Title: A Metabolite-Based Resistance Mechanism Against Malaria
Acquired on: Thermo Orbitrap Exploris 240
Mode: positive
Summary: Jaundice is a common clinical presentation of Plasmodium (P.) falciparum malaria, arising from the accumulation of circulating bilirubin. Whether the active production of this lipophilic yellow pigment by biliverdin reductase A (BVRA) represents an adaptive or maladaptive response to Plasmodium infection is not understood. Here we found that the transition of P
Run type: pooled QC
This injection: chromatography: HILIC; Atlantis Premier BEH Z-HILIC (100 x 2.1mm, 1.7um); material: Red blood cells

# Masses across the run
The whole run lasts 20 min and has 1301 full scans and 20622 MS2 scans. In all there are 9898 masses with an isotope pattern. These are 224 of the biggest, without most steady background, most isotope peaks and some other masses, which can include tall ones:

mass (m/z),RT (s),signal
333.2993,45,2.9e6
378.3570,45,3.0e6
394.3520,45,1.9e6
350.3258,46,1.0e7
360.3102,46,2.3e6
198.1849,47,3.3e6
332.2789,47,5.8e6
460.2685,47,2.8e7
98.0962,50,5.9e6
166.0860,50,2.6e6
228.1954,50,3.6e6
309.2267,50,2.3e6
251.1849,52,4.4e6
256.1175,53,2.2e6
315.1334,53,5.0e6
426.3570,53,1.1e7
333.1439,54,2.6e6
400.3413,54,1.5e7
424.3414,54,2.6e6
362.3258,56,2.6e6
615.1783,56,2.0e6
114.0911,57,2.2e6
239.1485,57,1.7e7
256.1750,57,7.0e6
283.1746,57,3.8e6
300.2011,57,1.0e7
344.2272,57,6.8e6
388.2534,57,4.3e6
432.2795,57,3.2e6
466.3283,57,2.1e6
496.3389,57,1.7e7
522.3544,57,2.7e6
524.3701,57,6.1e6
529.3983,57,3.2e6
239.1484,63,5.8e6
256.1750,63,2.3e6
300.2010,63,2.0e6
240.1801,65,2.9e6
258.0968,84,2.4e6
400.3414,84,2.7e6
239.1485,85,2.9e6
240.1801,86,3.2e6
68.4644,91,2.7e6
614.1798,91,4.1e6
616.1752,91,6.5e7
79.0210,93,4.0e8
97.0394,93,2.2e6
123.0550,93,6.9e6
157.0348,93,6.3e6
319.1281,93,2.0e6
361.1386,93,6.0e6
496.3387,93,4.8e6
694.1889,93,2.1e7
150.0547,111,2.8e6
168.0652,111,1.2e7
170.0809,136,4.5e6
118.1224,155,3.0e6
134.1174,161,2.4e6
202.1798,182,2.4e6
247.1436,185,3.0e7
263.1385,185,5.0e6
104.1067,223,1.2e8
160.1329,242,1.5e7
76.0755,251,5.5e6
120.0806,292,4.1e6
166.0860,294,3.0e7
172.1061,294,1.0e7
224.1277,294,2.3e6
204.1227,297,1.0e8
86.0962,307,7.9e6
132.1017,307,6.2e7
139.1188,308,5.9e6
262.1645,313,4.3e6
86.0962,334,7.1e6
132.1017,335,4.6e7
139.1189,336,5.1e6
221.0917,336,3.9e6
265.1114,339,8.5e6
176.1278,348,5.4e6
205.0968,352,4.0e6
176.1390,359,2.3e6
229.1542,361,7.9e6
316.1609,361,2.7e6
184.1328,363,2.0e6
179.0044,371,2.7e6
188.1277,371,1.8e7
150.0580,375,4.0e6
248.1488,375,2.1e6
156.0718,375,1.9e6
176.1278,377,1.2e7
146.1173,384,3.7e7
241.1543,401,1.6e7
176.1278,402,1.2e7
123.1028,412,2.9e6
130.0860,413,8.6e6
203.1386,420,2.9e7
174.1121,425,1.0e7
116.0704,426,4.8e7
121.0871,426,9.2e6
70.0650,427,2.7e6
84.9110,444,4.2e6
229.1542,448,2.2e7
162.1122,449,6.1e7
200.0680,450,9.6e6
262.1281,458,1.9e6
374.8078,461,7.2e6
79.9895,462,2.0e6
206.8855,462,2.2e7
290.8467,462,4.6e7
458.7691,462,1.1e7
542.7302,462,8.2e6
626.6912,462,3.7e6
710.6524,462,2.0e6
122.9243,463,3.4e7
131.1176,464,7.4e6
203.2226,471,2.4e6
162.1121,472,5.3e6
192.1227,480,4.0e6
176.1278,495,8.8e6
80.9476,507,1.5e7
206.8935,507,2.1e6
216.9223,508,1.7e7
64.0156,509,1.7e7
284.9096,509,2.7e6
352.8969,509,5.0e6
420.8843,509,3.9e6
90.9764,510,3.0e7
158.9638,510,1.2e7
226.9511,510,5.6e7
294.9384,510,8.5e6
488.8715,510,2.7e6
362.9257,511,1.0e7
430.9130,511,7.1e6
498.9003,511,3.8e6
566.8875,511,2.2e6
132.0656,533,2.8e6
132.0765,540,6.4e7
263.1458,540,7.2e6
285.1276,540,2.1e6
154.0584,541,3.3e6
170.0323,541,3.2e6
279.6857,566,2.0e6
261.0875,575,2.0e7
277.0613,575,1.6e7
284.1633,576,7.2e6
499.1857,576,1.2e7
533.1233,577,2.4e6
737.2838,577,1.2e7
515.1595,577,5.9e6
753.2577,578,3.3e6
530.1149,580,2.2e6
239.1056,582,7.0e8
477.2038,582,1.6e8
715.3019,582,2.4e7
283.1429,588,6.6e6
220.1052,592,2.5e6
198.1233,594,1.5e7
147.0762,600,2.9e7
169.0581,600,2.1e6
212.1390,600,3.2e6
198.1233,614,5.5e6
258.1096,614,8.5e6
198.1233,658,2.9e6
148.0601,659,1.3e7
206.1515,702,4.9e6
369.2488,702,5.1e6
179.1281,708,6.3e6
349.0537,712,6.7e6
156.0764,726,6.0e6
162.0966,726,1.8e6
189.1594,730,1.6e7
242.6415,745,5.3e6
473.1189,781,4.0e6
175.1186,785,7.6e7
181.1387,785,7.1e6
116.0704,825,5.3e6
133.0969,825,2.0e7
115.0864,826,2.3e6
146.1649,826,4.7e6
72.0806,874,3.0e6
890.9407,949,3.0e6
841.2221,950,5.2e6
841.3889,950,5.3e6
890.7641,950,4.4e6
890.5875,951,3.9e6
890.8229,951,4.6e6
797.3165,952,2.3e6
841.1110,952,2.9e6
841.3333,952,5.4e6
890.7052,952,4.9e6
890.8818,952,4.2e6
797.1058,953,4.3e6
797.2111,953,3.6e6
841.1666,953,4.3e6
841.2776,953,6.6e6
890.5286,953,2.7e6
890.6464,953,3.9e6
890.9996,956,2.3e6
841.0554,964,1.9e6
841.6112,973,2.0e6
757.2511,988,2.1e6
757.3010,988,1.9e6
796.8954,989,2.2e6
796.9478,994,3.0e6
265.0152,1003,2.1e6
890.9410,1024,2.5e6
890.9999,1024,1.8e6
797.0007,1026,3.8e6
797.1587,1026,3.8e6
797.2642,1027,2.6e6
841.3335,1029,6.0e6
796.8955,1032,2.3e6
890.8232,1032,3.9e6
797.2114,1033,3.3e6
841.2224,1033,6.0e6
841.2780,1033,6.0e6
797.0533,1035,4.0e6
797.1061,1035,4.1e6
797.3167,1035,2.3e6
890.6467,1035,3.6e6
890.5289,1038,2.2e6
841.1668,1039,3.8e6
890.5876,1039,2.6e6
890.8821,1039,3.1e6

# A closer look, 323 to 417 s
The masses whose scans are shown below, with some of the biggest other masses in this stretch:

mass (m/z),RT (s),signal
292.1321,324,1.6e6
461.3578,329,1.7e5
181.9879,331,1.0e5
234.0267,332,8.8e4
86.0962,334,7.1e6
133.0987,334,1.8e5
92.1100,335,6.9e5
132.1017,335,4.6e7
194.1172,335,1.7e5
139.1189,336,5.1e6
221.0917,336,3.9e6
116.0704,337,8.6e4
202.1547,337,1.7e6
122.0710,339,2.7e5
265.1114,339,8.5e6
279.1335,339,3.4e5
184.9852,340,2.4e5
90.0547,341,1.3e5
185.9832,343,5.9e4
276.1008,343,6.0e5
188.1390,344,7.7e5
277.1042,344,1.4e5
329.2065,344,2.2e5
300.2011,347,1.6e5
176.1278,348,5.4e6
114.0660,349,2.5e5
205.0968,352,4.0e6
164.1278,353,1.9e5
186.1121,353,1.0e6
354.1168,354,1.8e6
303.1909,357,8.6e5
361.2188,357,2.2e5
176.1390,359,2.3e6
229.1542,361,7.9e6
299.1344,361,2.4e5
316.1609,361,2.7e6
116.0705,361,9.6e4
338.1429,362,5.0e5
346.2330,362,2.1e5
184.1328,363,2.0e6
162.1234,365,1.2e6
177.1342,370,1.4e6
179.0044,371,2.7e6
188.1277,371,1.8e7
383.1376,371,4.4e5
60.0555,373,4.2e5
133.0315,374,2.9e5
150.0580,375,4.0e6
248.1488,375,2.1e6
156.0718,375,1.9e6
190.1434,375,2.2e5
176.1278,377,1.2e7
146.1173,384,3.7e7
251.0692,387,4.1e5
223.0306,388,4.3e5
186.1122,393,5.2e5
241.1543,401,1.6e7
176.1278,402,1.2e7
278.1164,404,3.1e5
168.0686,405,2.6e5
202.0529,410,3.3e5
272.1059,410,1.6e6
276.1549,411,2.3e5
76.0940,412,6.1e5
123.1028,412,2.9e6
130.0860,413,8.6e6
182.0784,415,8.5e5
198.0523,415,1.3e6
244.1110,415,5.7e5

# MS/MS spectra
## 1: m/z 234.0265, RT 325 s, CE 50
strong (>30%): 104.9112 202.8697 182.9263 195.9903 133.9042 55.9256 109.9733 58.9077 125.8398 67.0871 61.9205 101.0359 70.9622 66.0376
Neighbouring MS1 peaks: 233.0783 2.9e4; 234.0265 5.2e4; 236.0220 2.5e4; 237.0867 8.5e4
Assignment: Reads as inorganic or metal-containing ion. Confidence 0.65.

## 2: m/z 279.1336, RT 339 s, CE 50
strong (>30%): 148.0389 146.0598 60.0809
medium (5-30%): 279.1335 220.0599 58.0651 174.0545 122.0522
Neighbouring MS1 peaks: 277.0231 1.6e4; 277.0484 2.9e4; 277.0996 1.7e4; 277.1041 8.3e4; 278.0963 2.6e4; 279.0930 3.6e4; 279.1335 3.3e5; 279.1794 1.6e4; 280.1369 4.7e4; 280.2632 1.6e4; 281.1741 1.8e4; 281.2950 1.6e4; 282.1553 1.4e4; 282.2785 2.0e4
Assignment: Ion formula probably C14H19N2O4+. Confidence 0.83.
Assigned peaks:
58.0651 C3H8N+
60.0809 C3H10N+
146.0598 C9H8NO+
148.0389 C8H6NO2+
174.0545 C10H8NO2+
220.0599 C11H10NO4+ (loss of C3H9N)
279.1335 C14H19N2O4+ (precursor)

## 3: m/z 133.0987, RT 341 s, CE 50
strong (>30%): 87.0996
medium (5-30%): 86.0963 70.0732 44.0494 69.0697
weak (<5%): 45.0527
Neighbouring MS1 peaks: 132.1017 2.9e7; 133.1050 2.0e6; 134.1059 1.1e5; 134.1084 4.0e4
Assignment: By mass alone: 86.0963 C5H12N+, 69.0697 C5H9+, 44.0494 C2H6N+. The spectrum may be mixed.

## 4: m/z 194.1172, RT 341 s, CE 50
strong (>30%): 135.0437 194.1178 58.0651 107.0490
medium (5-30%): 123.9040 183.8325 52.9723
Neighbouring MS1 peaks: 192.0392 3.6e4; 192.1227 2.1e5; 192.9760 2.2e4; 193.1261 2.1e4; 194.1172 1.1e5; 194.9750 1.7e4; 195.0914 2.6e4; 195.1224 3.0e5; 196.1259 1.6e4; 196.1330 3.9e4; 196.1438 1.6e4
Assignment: Losses from the precursor: C3H9N to 135.0437. By mass alone: 107.0490 C7H7O+, 58.0651 C3H8N+.

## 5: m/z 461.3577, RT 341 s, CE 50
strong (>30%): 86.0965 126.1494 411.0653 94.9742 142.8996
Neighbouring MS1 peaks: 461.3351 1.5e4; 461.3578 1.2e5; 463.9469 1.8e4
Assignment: Ion formula probably C24H49N2O6+. Much of the strong signal is not assigned to this ion.

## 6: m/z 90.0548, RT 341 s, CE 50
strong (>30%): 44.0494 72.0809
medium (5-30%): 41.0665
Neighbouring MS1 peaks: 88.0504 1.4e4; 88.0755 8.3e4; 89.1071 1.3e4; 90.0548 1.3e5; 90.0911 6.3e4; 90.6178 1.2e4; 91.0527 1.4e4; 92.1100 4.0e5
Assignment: C3H8NO2+; most likely C3H7NO2 as [M+H]+. No structure assigned. Confidence 0.83.
Assigned peaks:
44.0494 C2H6N+ (loss of CH2O2)
Chance of each structure for C3H7NO2 [M+H]+:
14% Alanine, CC(N)C(=O)O
4% Sarcosine, CNCC(=O)O
3% beta-Alanine, NCCC(=O)O
79% none of these

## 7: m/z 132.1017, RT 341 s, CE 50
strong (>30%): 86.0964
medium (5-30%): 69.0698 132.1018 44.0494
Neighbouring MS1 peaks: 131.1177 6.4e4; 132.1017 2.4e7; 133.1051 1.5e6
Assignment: [M+H]+ of C6H13NO2; probably Leucine, CC(C)CC(N)C(=O)O or a near isomer. Confidence 0.82. Likely class: Carboxylic acids and derivatives.
Assigned peaks:
44.0494 C2H6N+ (loss of C4H8O2)
69.0698 C5H9+ (loss of CH5NO2)
86.0964 C5H12N+ (loss of CH2O2)
132.1018 C6H14NO2+ (precursor)

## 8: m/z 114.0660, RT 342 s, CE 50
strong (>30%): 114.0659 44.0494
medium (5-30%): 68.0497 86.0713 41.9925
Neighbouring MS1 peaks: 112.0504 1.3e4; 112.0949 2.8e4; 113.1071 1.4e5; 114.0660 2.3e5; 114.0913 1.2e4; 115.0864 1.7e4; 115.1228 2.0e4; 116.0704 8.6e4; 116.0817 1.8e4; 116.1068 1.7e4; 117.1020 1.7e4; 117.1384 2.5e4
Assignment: Likely Creatinine, CN1CC(=O)NC1=N (C4H7N3O, [M+H]+). Confidence 0.85.
Assigned peaks:
44.0494 C2H6N+ (loss of C2H2N2O)
86.0713 C3H8N3+ (loss of CO)
114.0659 C4H8N3O+ (precursor)
Chance of each structure for C4H7N3O [M+H]+:
85% Creatinine, CN1CC(=O)NC1=N
15% none of these

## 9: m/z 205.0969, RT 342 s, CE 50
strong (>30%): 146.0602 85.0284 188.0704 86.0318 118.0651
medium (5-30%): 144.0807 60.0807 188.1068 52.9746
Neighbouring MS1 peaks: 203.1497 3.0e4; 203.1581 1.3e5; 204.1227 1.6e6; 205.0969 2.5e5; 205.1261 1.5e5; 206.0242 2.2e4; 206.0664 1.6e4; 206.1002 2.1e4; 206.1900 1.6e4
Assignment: Likely Tryptophan, NC(Cc1c[nH]c2ccccc12)C(=O)O (C11H12N2O2, [M+H]+). Confidence 0.88.
Assigned peaks:
85.0284 C4H5O2+
118.0651 C8H8N+ from *c1c[nH]c2ccccc12
144.0807 C10H10N+ (loss of CH3NO2)
146.0602 C9H8NO+ (loss of C2H5NO)
188.0704 C11H10NO2+ (loss of NH3)
Chance of each structure for C11H12N2O2 [M+H]+:
88% Tryptophan, NC(Cc1c[nH]c2ccccc12)C(=O)O
12% none of these

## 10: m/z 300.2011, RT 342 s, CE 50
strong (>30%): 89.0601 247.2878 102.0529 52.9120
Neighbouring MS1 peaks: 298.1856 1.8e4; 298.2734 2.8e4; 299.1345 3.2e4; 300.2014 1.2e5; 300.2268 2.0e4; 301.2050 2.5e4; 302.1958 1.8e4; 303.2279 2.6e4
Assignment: Composition C12H30NO7+; not identified further. A better scan would help confirm this.

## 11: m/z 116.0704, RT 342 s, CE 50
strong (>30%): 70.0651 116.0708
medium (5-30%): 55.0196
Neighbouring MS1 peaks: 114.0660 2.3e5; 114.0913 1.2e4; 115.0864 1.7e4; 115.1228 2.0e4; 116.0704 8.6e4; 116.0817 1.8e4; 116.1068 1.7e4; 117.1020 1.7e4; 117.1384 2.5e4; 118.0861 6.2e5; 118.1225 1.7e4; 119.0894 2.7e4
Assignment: C5H10NO2+; most likely C5H9NO2 as [M+H]+. No structure assigned. Confidence 0.75.
Assigned peaks:
70.0651 C4H8N+ (loss of CH2O2)
116.0708 C5H10NO2+ (precursor)
Chance of each structure for C5H9NO2 [M+H]+:
8% Proline, O=C(O)C1CCCN1
7% 2-imino-3-methylbutanoic acid, CC(C)C(=N)C(=O)O
5% Allylglycine, C=CCC(N)C(=O)O
80% none of these

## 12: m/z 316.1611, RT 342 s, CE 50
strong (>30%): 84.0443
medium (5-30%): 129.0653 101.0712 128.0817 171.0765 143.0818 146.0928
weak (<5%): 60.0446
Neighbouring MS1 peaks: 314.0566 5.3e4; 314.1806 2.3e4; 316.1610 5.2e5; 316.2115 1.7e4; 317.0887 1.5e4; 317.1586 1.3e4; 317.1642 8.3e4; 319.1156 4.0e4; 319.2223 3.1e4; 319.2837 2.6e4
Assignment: [M+H]+ of C12H21N5O5; probably N2-Acetyl-glutaminyl-glutamamide, CC(=O)NC(CCC(N)=O)C(=O)NC(CCC(N)=O)C(N)=O or a near isomer. Confidence 0.78. Likely class: Carboxylic acids and derivatives.
Assigned peaks:
60.0446 C2H6NO+
84.0443 C4H6NO+
101.0712 C4H9N2O+
128.0817 C5H10N3O+
129.0653 C5H9N2O2+
143.0818 C6H11N2O2+
146.0928 C5H12N3O2+
171.0765 C7H11N2O3+

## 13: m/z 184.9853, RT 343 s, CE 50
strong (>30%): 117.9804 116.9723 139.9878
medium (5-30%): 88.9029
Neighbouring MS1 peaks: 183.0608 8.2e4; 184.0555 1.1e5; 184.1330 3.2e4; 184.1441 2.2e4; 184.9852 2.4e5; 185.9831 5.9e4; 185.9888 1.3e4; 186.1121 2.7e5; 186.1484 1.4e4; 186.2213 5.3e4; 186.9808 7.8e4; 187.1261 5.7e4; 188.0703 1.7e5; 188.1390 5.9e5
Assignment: Reads as inorganic or metal-containing ion. Confidence 0.65.

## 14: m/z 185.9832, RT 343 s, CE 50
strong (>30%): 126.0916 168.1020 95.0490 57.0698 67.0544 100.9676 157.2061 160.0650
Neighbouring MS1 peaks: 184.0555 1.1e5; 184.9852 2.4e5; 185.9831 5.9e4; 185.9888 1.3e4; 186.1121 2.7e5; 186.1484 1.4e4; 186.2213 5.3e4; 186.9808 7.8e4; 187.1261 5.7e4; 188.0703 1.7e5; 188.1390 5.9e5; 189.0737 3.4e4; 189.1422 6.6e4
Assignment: Reads as inorganic or metal-containing ion. A better scan would help confirm this. Confidence 0.78. The spectrum may be mixed.

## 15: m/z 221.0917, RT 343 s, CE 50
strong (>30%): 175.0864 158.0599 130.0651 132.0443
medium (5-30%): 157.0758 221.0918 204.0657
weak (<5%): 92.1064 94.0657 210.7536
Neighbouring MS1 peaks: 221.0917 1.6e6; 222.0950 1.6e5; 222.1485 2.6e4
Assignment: Tentatively Oxindolylalanine, NC(CC1C(=O)Nc2ccccc21)C(=O)O (C11H12N2O3, [M+H]+). Confidence 0.64. Likely class: Indoles and derivatives.
Assigned peaks:
130.0651 C9H8N+ (loss of C2H5NO3)
132.0443 C8H6NO+ (loss of C3H7NO2)
157.0758 C10H9N2+ (loss of CH2O2 + H2O)
158.0599 C10H8NO+ (loss of CH5NO2)
175.0864 C10H11N2O+ (loss of CH2O2)
204.0657 C11H10NO3+ (loss of NH3)
221.0918 C11H13N2O3+ (precursor)
Chance of each structure for C11H12N2O3 [M+H]+:
64% Oxindolylalanine, NC(CC1C(=O)Nc2ccccc21)C(=O)O
4% O=C(O)C1CC2c3ccccc3NOC2N1
4% 2-(3-amino-2-oxo-3,4-dihydro-1H-quinolin-4-yl)acetic acid, NC1C(=O)Nc2ccccc2C1CC(=O)O
3% O=C(O)C1CC2(O)c3ccccc3NC2N1
25% none of these

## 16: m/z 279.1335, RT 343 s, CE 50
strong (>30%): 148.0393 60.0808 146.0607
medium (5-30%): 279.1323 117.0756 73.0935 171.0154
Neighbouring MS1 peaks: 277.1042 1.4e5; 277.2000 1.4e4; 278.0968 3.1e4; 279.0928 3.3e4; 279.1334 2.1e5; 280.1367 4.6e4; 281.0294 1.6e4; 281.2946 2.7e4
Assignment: Ion formula probably C14H19N2O4+. A better scan would help confirm this. Confidence 0.81.
Assigned peaks:
60.0808 C3H10N+
146.0607 C9H8NO+
148.0393 C8H6NO2+
279.1323 C14H19N2O4+ (precursor)

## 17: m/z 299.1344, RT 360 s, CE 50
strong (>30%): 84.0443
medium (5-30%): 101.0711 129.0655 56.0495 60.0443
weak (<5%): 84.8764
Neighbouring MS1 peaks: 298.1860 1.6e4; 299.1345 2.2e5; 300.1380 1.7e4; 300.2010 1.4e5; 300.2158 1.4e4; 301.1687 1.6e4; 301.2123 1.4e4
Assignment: Composition C12H19N4O5+; not identified further. Confidence 0.99. Likely class: Carboxylic acids and derivatives.
Assigned peaks:
56.0495 C3H6N+
60.0443 C2H6NO+
84.0443 C4H6NO+
101.0711 C4H9N2O+
129.0655 C5H9N2O2+

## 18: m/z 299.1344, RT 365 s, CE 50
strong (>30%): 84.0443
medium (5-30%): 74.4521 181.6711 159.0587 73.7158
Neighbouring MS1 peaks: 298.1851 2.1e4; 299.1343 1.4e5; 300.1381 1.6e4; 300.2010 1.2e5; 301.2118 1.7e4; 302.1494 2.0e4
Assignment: Ion formula probably C12H19N4O5+. This ion alone may not settle the call. Confidence 0.79.
Assigned peaks:
84.0443 C4H6NO+

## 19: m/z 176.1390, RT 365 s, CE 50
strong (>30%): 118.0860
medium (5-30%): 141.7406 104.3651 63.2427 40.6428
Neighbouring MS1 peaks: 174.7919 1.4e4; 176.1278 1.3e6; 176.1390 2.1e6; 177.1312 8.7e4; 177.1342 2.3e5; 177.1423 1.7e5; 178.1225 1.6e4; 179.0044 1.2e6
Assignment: Composition C7H18N3O2+; not identified further. A better scan would help confirm this. Confidence 0.95.
Assigned peaks:
118.0860 C5H12NO2+ (loss of C2H6N2)

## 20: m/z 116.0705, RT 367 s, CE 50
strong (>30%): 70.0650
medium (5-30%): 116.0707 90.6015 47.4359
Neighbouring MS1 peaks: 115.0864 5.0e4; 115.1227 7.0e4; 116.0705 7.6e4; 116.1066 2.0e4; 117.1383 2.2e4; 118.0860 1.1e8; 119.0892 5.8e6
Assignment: C5H10NO2+; most likely C5H9NO2 as [M+H]+. No structure assigned. A better scan would help confirm this. Confidence 0.78.
Assigned peaks:
70.0650 C4H8N+ (loss of CH2O2)
116.0707 C5H10NO2+ (precursor)
Chance of each structure for C5H9NO2 [M+H]+:
33% Proline, O=C(O)C1CCCN1
67% none of these

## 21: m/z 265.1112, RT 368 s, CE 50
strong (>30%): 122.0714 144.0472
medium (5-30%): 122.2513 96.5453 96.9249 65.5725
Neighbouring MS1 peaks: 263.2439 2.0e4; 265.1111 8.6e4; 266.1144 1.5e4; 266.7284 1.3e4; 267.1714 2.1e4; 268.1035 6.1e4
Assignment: Composition C12H17N4OS+; not identified further. Confidence 0.95. Likely class: Diazines.
Assigned peaks:
122.0714 C6H8N3+
144.0472 C6H10NOS+

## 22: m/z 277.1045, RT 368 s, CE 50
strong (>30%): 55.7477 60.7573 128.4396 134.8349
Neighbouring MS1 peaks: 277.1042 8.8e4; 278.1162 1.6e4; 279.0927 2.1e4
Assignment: Composition C10H22KO6+; not identified further. This ion alone may not settle the call. Much of the strong signal is not assigned to this ion.

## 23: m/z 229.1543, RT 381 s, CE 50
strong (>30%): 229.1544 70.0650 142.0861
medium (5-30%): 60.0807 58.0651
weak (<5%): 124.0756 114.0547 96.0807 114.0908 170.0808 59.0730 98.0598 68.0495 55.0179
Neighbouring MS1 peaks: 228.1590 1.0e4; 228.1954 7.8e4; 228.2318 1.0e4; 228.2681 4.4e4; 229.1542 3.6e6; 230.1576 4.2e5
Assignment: Tentatively Tmap, CC(C(=O)N1CCCC1C(=O)[O-])[N+](C)(C)C (C11H21N2O3, [M]+). Confidence 0.70. Likely class: Carboxylic acids and derivatives.
Assigned peaks:
58.0651 C3H8N+
60.0807 C3H10N+
70.0650 C4H8N+
96.0807 C6H10N+
114.0547 C5H8NO2+
114.0908 C6H12NO+
124.0756 C7H10NO+
142.0861 C7H12NO2+ (loss of C4H9NO)
229.1544 C11H21N2O3+ (precursor)
Chance of each structure for C11H20N2O3 [M]+:
70% Tmap, CC(C(=O)N1CCCC1C(=O)[O-])[N+](C)(C)C
30% none of these

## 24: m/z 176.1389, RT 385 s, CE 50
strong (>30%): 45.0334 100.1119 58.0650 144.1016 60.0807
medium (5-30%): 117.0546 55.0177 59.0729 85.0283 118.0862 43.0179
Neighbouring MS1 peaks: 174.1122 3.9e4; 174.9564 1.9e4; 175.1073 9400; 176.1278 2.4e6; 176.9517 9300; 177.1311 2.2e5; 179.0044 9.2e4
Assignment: Ion formula probably C7H18N3O2+. The call may need more than this one scan. Confidence 0.69. The spectrum may be mixed.
Assigned peaks:
43.0179 C2H3O+
45.0334 C2H5O+
55.0177 C3H3O+
58.0650 C3H8N+
60.0807 C3H10N+
85.0283 C4H5O2+
100.1119 C6H14N+ (loss of CH4N2O2)
118.0862 C5H12NO2+ (loss of C2H6N2)

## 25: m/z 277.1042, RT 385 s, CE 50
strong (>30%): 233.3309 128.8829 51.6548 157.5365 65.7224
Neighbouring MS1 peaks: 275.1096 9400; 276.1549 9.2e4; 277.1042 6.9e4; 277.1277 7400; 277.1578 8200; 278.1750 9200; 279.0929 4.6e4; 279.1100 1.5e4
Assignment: Ion formula probably C10H22KO6+. This ion alone may not settle the call. Much of the strong signal is not assigned to this ion.

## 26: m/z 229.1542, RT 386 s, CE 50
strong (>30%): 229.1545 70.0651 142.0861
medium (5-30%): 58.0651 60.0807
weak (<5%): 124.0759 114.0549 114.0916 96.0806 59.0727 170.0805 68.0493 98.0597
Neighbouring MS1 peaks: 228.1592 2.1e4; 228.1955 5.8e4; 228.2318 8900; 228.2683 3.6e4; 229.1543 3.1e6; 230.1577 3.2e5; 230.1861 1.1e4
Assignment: Tentatively Tmap, CC(C(=O)N1CCCC1C(=O)[O-])[N+](C)(C)C (C11H21N2O3, [M]+). Confidence 0.70.
Assigned peaks:
58.0651 C3H8N+
60.0807 C3H10N+
70.0651 C4H8N+
96.0806 C6H10N+
114.0549 C5H8NO2+
114.0916 C6H12NO+
124.0759 C7H10NO+
142.0861 C7H12NO2+ (loss of C4H9NO)
170.0805 C8H12NO3+ (loss of C3H9N)
229.1545 C11H21N2O3+ (precursor)
Chance of each structure for C11H20N2O3 [M]+:
70% Tmap, CC(C(=O)N1CCCC1C(=O)[O-])[N+](C)(C)C
30% none of these

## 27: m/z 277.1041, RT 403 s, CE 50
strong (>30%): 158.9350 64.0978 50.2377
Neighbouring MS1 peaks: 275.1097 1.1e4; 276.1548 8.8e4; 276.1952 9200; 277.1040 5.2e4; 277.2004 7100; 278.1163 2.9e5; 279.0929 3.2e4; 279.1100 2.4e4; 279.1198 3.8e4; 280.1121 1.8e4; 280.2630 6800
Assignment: Ion formula probably C10H22KO6+. This ion alone may not settle the call. Much of the strong signal is not assigned to this ion.

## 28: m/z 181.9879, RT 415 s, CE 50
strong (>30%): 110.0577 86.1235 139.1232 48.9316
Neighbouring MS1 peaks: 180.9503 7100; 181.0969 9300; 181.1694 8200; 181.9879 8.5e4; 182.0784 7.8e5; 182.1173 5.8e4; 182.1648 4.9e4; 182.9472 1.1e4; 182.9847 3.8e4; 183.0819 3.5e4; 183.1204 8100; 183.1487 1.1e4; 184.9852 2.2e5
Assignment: Reads as inorganic or metal-containing ion. A better scan would help confirm this. Confidence 0.78. The spectrum may be mixed.

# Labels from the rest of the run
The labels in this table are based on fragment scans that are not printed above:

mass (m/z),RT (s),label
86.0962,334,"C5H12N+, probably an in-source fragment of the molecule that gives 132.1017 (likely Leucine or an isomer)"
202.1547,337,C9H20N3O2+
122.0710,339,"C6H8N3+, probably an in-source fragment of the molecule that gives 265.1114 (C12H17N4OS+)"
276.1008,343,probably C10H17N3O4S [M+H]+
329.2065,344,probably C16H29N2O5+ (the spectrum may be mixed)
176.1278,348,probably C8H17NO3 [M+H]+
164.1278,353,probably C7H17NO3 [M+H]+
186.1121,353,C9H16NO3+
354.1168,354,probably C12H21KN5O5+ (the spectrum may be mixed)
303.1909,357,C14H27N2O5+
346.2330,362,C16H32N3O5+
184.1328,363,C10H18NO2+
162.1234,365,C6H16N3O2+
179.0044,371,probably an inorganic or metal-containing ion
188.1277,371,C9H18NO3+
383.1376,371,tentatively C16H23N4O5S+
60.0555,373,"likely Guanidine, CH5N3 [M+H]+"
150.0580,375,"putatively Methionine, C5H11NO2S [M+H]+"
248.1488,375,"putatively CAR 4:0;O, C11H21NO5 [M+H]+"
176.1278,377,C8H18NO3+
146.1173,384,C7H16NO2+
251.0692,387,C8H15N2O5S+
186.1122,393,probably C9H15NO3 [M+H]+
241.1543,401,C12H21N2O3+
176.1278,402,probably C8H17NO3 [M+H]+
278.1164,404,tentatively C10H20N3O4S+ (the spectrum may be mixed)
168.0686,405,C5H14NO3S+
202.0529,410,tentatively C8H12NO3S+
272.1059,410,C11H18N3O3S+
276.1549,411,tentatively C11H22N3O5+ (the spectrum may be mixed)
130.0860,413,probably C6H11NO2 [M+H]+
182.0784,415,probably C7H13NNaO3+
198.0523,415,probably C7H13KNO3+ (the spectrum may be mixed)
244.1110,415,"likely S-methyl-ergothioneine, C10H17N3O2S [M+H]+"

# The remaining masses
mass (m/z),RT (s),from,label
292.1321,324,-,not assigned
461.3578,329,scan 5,tentatively C24H49N2O6+ (the spectrum may be mixed)
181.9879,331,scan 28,probably an inorganic or metal-containing ion
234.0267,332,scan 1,probably an inorganic or metal-containing ion
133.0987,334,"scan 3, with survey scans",probably an isotope peak of 132.1017
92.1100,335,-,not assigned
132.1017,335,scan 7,"likely Leucine or an isomer, C6H13NO2 [M+H]+"
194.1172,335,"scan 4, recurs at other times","not assigned (perhaps background, or a peak's tail)"
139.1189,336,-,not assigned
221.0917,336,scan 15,"tentatively Oxindolylalanine, C11H12N2O3 [M+H]+"
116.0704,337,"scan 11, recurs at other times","probably C5H9NO2 [M+H]+ (perhaps background, or a peak's tail)"
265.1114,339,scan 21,C12H17N4OS+
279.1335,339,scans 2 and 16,tentatively C14H19N2O4+
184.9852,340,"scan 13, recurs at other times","probably an inorganic or metal-containing ion (perhaps background, or a peak's tail)"
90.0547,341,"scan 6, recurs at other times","probably C3H7NO2 [M+H]+ (perhaps background, or a peak's tail)"
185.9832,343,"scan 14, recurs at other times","probably an inorganic or metal-containing ion (perhaps background, or a peak's tail)"
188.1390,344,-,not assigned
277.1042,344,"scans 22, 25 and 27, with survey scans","probably an isotope peak of 276.1008, and not the ion that its scan alone suggests"
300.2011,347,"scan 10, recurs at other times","probably C12H30NO7+ (perhaps background, or a peak's tail)"
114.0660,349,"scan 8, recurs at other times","likely Creatinine, C4H7N3O [M+H]+ (perhaps background, or a peak's tail)"
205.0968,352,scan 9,"likely Tryptophan, C11H12N2O2 [M+H]+"
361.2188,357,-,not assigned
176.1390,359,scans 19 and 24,probably C7H18N3O2+
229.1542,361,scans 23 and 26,"tentatively Tmap, C11H21N2O3 [M]+"
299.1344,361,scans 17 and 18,C12H19N4O5+
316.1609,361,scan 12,"likely N2-Acetyl-glutaminyl-glutamamide or an isomer, C12H21N5O5 [M+H]+"
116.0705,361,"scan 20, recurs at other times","probably C5H9NO2 [M+H]+ (perhaps background, or a peak's tail)"
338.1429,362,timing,probably [M+Na]+ of the molecule that gives 316.1609 (likely N2-Acetyl-glutaminyl-glutamamide or an isomer)
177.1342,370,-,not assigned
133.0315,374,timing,probably [M+H-NH3]+ of the molecule that gives 150.0580 (putatively Methionine)
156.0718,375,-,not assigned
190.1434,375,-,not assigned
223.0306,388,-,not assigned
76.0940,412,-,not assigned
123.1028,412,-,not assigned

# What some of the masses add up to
- At 335 s, 2 masses probably come from one molecule, likely Leucine or an isomer (C6H13NO2): 132.1017 [M+H]+ and 86.0962 fragment.
- At 361 s, 2 masses probably come from one molecule, likely N2-Acetyl-glutaminyl-glutamamide or an isomer (C12H21N5O5): 316.1609 [M+H]+ and 338.1429 [M+Na]+.
- At 375 s, 2 masses probably come from one molecule, putatively Methionine (C5H11NO2S): 150.0580 [M+H]+ and 133.0315 [M+H-NH3]+.